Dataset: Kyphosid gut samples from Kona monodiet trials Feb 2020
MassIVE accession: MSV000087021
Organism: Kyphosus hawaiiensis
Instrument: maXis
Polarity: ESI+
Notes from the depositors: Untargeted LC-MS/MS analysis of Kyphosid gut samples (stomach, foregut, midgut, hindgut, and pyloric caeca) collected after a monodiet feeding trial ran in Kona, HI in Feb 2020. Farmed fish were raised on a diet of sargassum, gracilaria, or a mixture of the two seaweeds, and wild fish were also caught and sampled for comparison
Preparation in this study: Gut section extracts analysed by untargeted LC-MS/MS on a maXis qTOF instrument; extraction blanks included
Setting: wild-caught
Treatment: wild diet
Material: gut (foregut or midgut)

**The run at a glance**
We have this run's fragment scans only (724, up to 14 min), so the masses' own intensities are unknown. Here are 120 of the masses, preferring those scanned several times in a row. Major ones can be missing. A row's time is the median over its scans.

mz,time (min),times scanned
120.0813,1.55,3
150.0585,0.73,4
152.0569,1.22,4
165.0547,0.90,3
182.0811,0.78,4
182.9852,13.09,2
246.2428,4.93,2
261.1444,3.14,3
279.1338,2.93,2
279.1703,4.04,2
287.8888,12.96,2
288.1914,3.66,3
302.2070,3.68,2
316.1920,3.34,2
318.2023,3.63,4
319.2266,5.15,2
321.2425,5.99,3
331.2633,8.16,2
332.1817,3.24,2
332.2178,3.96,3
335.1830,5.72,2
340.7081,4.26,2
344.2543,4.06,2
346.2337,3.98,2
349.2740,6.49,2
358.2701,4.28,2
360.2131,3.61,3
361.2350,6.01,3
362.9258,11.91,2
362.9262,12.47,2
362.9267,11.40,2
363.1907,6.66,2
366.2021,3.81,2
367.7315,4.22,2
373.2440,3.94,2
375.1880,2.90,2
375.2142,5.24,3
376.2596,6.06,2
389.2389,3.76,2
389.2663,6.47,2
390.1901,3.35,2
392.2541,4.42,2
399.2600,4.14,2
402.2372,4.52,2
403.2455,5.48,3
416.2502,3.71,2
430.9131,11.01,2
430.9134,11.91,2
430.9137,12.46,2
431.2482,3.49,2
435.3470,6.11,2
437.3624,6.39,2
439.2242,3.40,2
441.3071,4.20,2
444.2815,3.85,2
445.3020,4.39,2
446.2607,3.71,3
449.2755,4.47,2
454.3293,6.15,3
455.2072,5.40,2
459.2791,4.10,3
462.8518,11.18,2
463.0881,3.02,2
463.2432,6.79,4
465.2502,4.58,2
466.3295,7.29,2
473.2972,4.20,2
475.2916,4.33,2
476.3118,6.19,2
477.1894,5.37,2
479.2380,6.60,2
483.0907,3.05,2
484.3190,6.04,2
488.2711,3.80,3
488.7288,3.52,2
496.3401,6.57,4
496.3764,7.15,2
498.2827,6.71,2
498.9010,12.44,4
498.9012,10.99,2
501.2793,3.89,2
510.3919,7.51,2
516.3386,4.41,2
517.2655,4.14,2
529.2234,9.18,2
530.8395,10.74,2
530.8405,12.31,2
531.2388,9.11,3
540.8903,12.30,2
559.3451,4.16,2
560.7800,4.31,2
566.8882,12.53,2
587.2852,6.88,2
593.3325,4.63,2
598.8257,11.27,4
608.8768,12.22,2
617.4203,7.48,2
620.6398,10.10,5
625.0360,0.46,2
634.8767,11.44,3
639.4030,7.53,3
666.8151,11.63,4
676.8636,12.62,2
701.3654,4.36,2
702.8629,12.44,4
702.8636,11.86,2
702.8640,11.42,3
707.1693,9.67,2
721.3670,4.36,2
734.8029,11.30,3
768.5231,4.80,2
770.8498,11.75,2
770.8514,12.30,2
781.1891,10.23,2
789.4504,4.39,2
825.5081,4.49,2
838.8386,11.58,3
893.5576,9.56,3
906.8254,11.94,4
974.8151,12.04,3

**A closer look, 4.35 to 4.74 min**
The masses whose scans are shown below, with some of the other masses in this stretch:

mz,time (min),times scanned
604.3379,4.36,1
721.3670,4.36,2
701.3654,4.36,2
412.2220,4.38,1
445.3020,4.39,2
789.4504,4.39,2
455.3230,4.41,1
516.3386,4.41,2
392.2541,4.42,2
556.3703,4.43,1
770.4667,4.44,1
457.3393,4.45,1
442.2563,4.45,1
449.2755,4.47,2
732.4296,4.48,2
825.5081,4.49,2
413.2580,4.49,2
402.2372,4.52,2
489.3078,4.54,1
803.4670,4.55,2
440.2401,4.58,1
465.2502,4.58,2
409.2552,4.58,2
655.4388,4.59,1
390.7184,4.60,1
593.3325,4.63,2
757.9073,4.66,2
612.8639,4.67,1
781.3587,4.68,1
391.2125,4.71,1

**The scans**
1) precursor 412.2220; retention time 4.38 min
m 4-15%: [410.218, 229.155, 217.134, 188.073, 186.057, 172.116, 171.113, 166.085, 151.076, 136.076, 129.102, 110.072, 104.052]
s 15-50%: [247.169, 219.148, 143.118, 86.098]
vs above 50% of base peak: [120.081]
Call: Ion C23H30N3O4+, likely [M+H]+ of C23H29N3O4; structure open.
Structure candidates for C23H29N3O4 [M+H]+, most likely first: Val-Phe-Phe, CC(C)C(N)C(=O)NC(Cc1ccccc1)C(=O)NC(Cc1ccccc1)C(=O)O: 11% | Phe-Phe-Val, CC(C)C(NC(=O)C(Cc1ccccc1)NC(=O)C(N)Cc1ccccc1)C(=O)O: 7% | Phe-Val-Phe, CC(C)C(NC(=O)C(N)Cc1ccccc1)C(=O)NC(Cc1ccccc1)C(=O)O: 5% | other: 77%
Fragment ions: 86.098 C5H12N+ | 110.072 C5H8N3+ | 120.081 C8H10N+ | 129.102 C6H13N2O+ | 136.076 C8H10NO+ | 143.118 C7H15N2O+ | 151.076 C9H11O2+ | 171.113 C8H15N2O2+ | 217.134 C13H17N2O+ | 229.155 C11H21N2O3+ | 247.169 C14H21N3O+•

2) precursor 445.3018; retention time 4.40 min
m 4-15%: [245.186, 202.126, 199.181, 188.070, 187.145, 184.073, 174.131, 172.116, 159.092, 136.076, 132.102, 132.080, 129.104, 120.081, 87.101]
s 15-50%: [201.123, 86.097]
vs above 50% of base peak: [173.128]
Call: Ion C21H41N4O6+, likely [M+H]+ of C21H40N4O6; structure open.
Fragment ions: 86.097 C5H12N+ | 120.081 C8H10N+ | 132.102 C6H14NO2+ | 136.076 C8H10NO+ | 159.092 C10H11N2+ | 173.128 C8H17N2O2+ | 187.145 C9H19N2O2+ | 199.181 C11H23N2O+ | 201.123 C9H17N2O3+

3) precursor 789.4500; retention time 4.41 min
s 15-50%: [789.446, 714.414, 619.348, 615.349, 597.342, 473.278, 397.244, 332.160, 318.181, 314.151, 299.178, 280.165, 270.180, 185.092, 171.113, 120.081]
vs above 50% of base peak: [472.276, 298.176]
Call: Ion C38H61N8O10+, likely [M+H]+ of C38H60N8O10; structure open.
Fragment ions: 120.081 C8H10N+ | 171.113 C8H15N2O2+ | 185.092 C8H13N2O3+ | 270.180 C11H22N6O2+• | 280.165 C12H20N6O2+• | 298.176 C14H24N3O4+ | 314.151 C17H20N3O3+ | 318.181 C15H22N6O2+• | 332.160 C15H20N6O3+• | 397.244 C18H37O9+ | 789.446 C38H61N8O10+ (precursor)

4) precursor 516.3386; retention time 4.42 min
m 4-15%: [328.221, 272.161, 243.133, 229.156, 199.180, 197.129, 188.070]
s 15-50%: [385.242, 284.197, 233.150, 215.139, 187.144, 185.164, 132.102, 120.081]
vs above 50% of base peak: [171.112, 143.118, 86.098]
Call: Ion C24H46N5O7+, likely [M+H]+ of C24H45N5O7; structure open. This scan alone may not settle the call.
Fragment ions: 120.081 C8H10N+ | 132.102 C6H14NO2+ | 143.118 C7H15N2O+ | 171.112 C8H15N2O2+ | 187.144 C9H19N2O2+ | 188.070 C9H8N4O+• | 197.129 C10H17N2O2+ | 199.180 C11H23N2O+ | 215.139 C10H19N2O3+ | 229.156 C11H21N2O3+ | 233.150 C10H21N2O4+ | 243.133 C9H17N5O3+• | 272.161 C12H22N3O4+ | 328.221 C11H30N5O6+

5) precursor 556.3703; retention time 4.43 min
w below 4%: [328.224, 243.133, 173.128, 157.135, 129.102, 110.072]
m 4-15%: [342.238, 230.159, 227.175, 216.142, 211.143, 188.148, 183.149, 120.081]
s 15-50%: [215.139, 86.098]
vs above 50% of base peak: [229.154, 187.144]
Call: Ion C27H50N5O7+, likely [M+H]+ of C27H49N5O7; structure open.
Fragment ions: 86.098 C5H12N+ | 120.081 C8H10N+ | 183.149 C10H19N2O+ | 187.144 C9H19N2O2+ | 215.139 C10H19N2O3+

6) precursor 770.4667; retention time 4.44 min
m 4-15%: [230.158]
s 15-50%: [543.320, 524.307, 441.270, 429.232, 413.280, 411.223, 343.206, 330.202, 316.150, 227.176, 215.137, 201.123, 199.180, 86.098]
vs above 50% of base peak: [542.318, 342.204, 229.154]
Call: Best ion formula, uncertain: C36H64N7O11+.
Fragment ions: 199.180 C11H23N2O+ | 227.176 C12H23N2O2+ | 229.154 C11H21N2O3+ | 316.150 C11H20N6O5+• | 330.202 C13H26N6O4+• | 342.204 C16H28N3O5+ | 411.223 C18H35O10+ | 413.280 C25H37N2O3+ | 429.232 C14H33N6O9+ | 441.270 C20H41O10+ | 524.307 C24H46NO11+

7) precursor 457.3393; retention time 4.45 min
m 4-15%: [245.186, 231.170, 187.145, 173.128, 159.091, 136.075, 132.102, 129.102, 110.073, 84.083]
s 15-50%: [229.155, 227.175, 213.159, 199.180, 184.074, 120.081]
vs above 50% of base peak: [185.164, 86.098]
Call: Best ion formula, uncertain: C23H45N4O5+.
Fragment ions: 86.098 C5H12N+ | 120.081 C8H10N+ | 129.102 C6H13N2O+ | 132.102 C6H14NO2+ | 173.128 C8H17N2O2+ | 187.145 C9H19N2O2+ | 199.180 C11H23N2O+ | 227.175 C12H23N2O2+ | 229.155 C11H21N2O3+ | 245.186 C12H25N2O3+

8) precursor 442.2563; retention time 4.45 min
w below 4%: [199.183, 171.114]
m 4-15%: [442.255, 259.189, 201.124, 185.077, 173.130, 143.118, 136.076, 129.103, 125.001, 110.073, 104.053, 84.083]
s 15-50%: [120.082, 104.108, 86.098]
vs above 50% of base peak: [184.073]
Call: A weak lead: LPC 11:0;O, C19H40NO8P, [M+H]+. This scan alone may not settle the call.
Fragment ions: 104.108 C5H14NO+ | 120.082 C8H10N+ | 125.001 C2H6O4P+ | 136.076 C8H10NO+ | 184.073 C5H15NO4P+ | 442.255 C19H41NO8P+ (precursor)

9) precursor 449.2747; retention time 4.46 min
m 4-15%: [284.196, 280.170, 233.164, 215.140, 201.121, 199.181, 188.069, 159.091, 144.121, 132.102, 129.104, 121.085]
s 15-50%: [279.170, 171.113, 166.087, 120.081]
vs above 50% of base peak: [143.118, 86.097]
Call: Ion C23H37N4O5+, likely [M+H]+ of C23H36N4O5; structure open. Class: Polypeptides.
Fragment ions: 86.097 C5H12N+ | 120.081 C8H10N+ | 132.102 C6H14NO2+ | 143.118 C7H15N2O+ | 159.091 C10H11N2+ | 166.087 C9H12NO2+ | 171.113 C8H15N2O2+ | 199.181 C11H23N2O+ | 215.140 C10H19N2O3+

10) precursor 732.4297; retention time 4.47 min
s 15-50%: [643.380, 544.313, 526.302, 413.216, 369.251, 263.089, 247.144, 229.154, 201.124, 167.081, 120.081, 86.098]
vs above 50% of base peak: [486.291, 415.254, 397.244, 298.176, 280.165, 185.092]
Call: Best ion formula, uncertain: C36H58N7O9+.
Fragment ions: 86.098 C5H12N+ | 120.081 C8H10N+ | 167.081 C8H11N2O2+ | 185.092 C6H11N5O2+• | 201.124 C9H17N2O3+ | 247.144 C12H17N5O+• | 280.165 C12H20N6O2+• | 298.176 C12H22N6O3+• | 369.251 C18H33N4O4+ | 397.244 C18H37O9+ | 413.216 C17H29N6O6+ | 486.291 C17H40N7O9+ | 526.302 C27H44NO9+ | 544.313 C28H42N5O6+

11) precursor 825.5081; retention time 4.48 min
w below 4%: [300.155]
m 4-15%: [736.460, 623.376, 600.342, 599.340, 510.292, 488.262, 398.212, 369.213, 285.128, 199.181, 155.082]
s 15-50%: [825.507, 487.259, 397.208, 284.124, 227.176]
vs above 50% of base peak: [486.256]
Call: Best ion formula, uncertain: C39H69N8O11+.
Fragment ions: 155.082 C7H11N2O2+ | 199.181 C11H23N2O+ | 227.176 C12H23N2O2+ | 284.124 C12H18N3O5+ | 510.292 C23H44NO11+ | 599.340 C27H47N6O9+ | 825.507 C39H69N8O11+ (precursor)

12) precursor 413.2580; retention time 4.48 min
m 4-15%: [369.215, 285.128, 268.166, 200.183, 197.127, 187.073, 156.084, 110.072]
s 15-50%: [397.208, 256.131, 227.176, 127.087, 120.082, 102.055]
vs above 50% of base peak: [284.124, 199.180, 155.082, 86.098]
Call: By mass alone: 155.082 C7H11N2O2+, 127.087 C6H11N2O+, 110.072 C5H8N3+, 102.055 C4H8NO2+. Formula: undetermined. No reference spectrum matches.

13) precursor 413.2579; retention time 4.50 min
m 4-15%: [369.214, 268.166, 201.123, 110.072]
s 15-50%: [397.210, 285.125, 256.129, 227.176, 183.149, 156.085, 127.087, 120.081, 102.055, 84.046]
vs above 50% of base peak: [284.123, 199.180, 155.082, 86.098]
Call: By mass alone: 155.082 C7H11N2O2+, 127.087 C6H11N2O+, 120.081 C8H10N+, 110.072 C5H8N3+, 102.055 C4H8NO2+. Often a marker: 120.081 (phenylalanine immonium); isomers are possible. Formula: undetermined. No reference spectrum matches.

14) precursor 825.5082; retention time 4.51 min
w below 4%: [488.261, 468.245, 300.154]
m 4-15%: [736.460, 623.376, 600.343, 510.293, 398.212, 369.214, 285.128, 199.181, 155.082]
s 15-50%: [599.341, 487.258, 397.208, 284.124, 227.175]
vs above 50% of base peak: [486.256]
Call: Best ion formula, uncertain: C39H69N8O11+.
Fragment ions: 155.082 C7H11N2O2+ | 199.181 C11H23N2O+ | 284.124 C10H16N6O4+• | 599.341 C27H47N6O9+ | 623.376 C30H51N6O8+

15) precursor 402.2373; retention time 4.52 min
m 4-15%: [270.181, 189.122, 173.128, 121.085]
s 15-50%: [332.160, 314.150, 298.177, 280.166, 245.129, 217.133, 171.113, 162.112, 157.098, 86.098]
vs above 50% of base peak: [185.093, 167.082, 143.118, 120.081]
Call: By mass alone: 171.113 C8H15N2O2+, 167.082 C8H11N2O2+, 157.098 C7H13N2O2+, 120.081 C8H10N+. Often a marker: 120.081 (phenylalanine immonium); isomers are possible. Formula: undetermined. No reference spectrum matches.

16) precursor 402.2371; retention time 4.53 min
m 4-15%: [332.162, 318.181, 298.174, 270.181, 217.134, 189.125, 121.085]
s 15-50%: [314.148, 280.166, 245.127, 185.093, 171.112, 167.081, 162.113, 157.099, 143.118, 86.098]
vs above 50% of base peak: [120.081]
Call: By mass alone: 162.113 C7H16NO3+, 143.118 C7H15N2O+, 120.081 C8H10N+. Often a marker: 120.081 (phenylalanine immonium); isomers are possible. Formula: undetermined. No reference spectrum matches.

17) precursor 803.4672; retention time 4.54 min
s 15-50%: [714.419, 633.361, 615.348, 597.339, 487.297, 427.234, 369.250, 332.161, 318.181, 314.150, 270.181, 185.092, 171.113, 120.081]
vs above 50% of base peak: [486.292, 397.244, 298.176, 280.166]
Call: By mass alone: 171.113 C8H15N2O2+, 120.081 C8H10N+. Often a marker: 120.081 (phenylalanine immonium); isomers are possible. Formula: undetermined. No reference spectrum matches.

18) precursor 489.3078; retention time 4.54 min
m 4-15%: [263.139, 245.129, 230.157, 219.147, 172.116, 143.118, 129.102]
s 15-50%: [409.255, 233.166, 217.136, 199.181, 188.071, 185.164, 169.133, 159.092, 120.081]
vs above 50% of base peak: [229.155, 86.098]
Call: Ion C26H41N4O5+, likely [M+H]+ of C26H40N4O5; structure open.
Fragment ions: 120.081 C8H10N+ | 129.102 C6H13N2O+ | 143.118 C7H15N2O+ | 159.092 C10H11N2+ | 169.133 C9H17N2O+ | 188.071 C11H10NO2+ | 199.181 C11H23N2O+ | 229.155 C11H21N2O3+ | 233.166 C14H21N2O+ | 245.129 C14H17N2O2+ | 263.139 C14H19N2O3+

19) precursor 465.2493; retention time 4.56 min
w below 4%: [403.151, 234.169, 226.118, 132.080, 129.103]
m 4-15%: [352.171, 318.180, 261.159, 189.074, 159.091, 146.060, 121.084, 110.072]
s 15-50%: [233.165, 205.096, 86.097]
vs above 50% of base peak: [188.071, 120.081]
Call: Ion C26H33N4O4+, likely [M+H]+ of C26H32N4O4; structure open.
Structure candidates for C26H32N4O4 [M+H]+, most likely first: CC(C)CC(N)C(=O)NC(Cc1ccccc1)C(=O)NC(Cc1c[nH]c2ccccc12)C(=O)O: 24% | CC(C)CC(NC(=O)C(N)Cc1ccccc1)C(=O)NC(Cc1c[nH]c2ccccc12)C(=O)O: 14% | CCC(C)C(NC(=O)C(N)Cc1ccccc1)C(=O)NC(Cc1c[nH]c2ccccc12)C(=O)O: 3% | other: 59%
Fragment ions: 86.097 C5H12N+ | 110.072 C5H8N3+ | 120.081 C8H10N+ | 146.060 C9H8NO+ | 188.071 C11H10NO2+ | 233.165 C14H21N2O+ | 352.171 C25H22NO+

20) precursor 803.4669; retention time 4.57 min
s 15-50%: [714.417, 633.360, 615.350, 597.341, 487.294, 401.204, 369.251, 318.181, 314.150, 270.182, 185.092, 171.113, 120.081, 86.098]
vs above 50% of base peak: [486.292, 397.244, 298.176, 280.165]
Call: By mass alone: 171.113 C8H15N2O2+, 120.081 C8H10N+. Often a marker: 120.081 (phenylalanine immonium); isomers are possible. Formula: undetermined. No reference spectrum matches.

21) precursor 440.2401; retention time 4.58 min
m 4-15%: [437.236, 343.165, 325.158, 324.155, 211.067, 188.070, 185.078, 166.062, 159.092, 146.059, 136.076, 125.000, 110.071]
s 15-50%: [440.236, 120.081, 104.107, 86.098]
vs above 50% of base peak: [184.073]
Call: Best ion formula, uncertain: C19H39NO8P+.
Structure candidates, most likely first: CCCCCC(=O)OC(COC(=O)CCCC)COP(=O)(O)OCC[N+](C)(C)C as [M]+: 9% | CCCCCCC(=O)OC(COC(=O)CCC)COP(=O)([O-])OCC[N+](C)(C)C as [M+H]+: 7% | CCCCCC(=O)OCC(COP(=O)([O-])OCC[N+](C)(C)C)OC(=O)CCCC as [M+H]+ (in silico): 4% | CCCCCC(=O)OC(COC(=O)CCCC)COP(=O)([O-])OCC[N+](C)(C)C as [M+H]+ (in silico): 3% | other: 77%
Fragment ions: 86.098 C5H12N+ | 104.107 C5H14NO+ | 120.081 C8H10N+ | 125.000 C2H6O4P+ | 136.076 C8H10NO+ | 184.073 C5H15NO4P+ | 188.070 C11H10NO2+ | 325.158 C17H26O4P+

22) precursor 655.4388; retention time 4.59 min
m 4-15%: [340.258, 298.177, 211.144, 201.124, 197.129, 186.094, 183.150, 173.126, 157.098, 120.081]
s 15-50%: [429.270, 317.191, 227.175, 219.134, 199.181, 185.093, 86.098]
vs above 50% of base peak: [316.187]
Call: By mass alone: 157.098 C7H13N2O2+, 120.081 C8H10N+. Formula: undetermined. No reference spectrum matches.

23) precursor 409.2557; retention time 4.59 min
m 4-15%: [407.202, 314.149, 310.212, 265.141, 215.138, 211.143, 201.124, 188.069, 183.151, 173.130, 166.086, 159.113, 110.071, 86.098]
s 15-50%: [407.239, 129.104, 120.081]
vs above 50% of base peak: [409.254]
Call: By mass alone: 120.081 C8H10N+. Often a marker: 120.081 (phenylalanine immonium); isomers are possible. Formula: undetermined. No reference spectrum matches.

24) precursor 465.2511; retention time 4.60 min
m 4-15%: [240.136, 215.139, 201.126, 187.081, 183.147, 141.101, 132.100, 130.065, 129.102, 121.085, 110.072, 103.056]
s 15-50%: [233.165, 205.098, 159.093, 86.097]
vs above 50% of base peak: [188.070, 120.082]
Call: Ion C26H33N4O4+, likely [M+H]+ of C26H32N4O4; structure open.
Structure candidates for C26H32N4O4 [M+H]+, most likely first: CC(C)CC(N)C(=O)NC(Cc1ccccc1)C(=O)NC(Cc1c[nH]c2ccccc12)C(=O)O: 24% | CC(C)CC(NC(=O)C(N)Cc1ccccc1)C(=O)NC(Cc1c[nH]c2ccccc12)C(=O)O: 14% | CCC(C)C(NC(=O)C(N)Cc1ccccc1)C(=O)NC(Cc1c[nH]c2ccccc12)C(=O)O: 3% | other: 59%
Fragment ions: 86.097 C5H12N+ | 110.072 C5H8N3+ | 120.082 C8H10N+ | 129.102 C6H13N2O+ | 130.065 C9H8N+ | 188.070 C9H8N4O+• | 205.098 C11H13N2O2+ | 215.139 C10H19N2O3+ | 233.165 C14H21N2O+

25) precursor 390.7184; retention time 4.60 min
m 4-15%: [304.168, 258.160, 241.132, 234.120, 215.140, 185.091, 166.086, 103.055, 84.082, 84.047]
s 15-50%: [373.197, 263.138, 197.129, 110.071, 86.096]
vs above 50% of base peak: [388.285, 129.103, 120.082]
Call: By mass alone: 129.103 C6H13N2O+. Formula: undetermined. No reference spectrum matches.

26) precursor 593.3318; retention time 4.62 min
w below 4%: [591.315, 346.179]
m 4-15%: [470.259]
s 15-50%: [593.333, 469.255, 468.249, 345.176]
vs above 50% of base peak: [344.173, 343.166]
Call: Ion C33H45N4O6+, likely [M+H]+ of C33H44N4O6; structure open.

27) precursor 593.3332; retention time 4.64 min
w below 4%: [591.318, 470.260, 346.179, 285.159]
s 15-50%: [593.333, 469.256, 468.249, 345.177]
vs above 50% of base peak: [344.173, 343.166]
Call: Ion C33H45N4O6+, likely [M+H]+ of C33H44N4O6; structure open.

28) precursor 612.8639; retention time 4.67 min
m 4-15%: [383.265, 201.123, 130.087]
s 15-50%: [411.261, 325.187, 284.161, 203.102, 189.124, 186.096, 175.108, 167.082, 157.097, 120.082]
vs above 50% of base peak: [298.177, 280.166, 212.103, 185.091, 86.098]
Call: By mass alone: 167.082 C8H11N2O2+, 130.087 C6H12NO2+, 120.082 C8H10N+. Often a marker: 120.082 (phenylalanine immonium); isomers are possible. Formula: undetermined. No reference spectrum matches.

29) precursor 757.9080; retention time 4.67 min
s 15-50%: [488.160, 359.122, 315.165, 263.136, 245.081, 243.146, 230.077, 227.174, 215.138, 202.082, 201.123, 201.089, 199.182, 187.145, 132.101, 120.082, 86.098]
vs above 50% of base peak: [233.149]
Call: By mass alone: 120.082 C8H10N+. Often a marker: 120.082 (phenylalanine immonium); isomers are possible. Formula: undetermined. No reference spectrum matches.

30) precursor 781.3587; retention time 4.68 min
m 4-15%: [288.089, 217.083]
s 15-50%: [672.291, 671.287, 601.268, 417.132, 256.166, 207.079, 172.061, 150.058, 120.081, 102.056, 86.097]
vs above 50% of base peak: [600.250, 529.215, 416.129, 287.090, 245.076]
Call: By mass alone: 172.061 C7H10NO4+, 120.081 C8H10N+. Often a marker: 120.081 (phenylalanine immonium); isomers are possible. Formula: undetermined. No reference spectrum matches.

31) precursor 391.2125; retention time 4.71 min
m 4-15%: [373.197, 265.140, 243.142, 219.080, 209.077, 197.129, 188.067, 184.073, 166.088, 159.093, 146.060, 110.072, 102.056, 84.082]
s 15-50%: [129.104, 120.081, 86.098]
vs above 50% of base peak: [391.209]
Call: By mass alone: 146.060 C9H8NO+, 120.081 C8H10N+. Often a marker: 120.081 (phenylalanine immonium); isomers are possible. Formula: undetermined. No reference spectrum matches.

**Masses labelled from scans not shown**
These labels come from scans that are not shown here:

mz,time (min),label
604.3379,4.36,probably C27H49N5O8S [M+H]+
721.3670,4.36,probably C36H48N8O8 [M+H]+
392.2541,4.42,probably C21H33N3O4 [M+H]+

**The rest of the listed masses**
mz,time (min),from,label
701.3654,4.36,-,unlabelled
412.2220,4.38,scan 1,probably C23H29N3O4 [M+H]+
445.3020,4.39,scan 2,probably C21H40N4O6 [M+H]+
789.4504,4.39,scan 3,probably C38H60N8O10 [M+H]+
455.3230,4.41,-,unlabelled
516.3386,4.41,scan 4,probably C24H45N5O7 [M+H]+
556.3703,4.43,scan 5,probably C27H49N5O7 [M+H]+
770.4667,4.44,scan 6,tentatively C36H64N7O11+
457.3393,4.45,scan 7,tentatively C23H45N4O5+
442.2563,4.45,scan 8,"tentatively LPC 11:0;O, C19H40NO8P [M+H]+"
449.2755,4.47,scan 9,probably C23H36N4O5 [M+H]+
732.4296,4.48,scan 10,tentatively C36H58N7O9+
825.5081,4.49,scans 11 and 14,tentatively C39H69N8O11+
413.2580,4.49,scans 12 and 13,unlabelled
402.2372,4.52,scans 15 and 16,unlabelled
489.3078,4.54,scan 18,probably C26H40N4O5 [M+H]+
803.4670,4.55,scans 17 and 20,unlabelled
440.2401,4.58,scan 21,tentatively C19H39NO8P+
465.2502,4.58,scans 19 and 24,probably C26H32N4O4 [M+H]+
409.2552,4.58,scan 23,unlabelled
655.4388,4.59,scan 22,unlabelled
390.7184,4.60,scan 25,unlabelled
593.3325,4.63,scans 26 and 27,probably C33H44N4O6 [M+H]+
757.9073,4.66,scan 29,unlabelled
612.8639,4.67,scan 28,unlabelled
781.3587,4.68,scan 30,unlabelled
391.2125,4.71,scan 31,unlabelled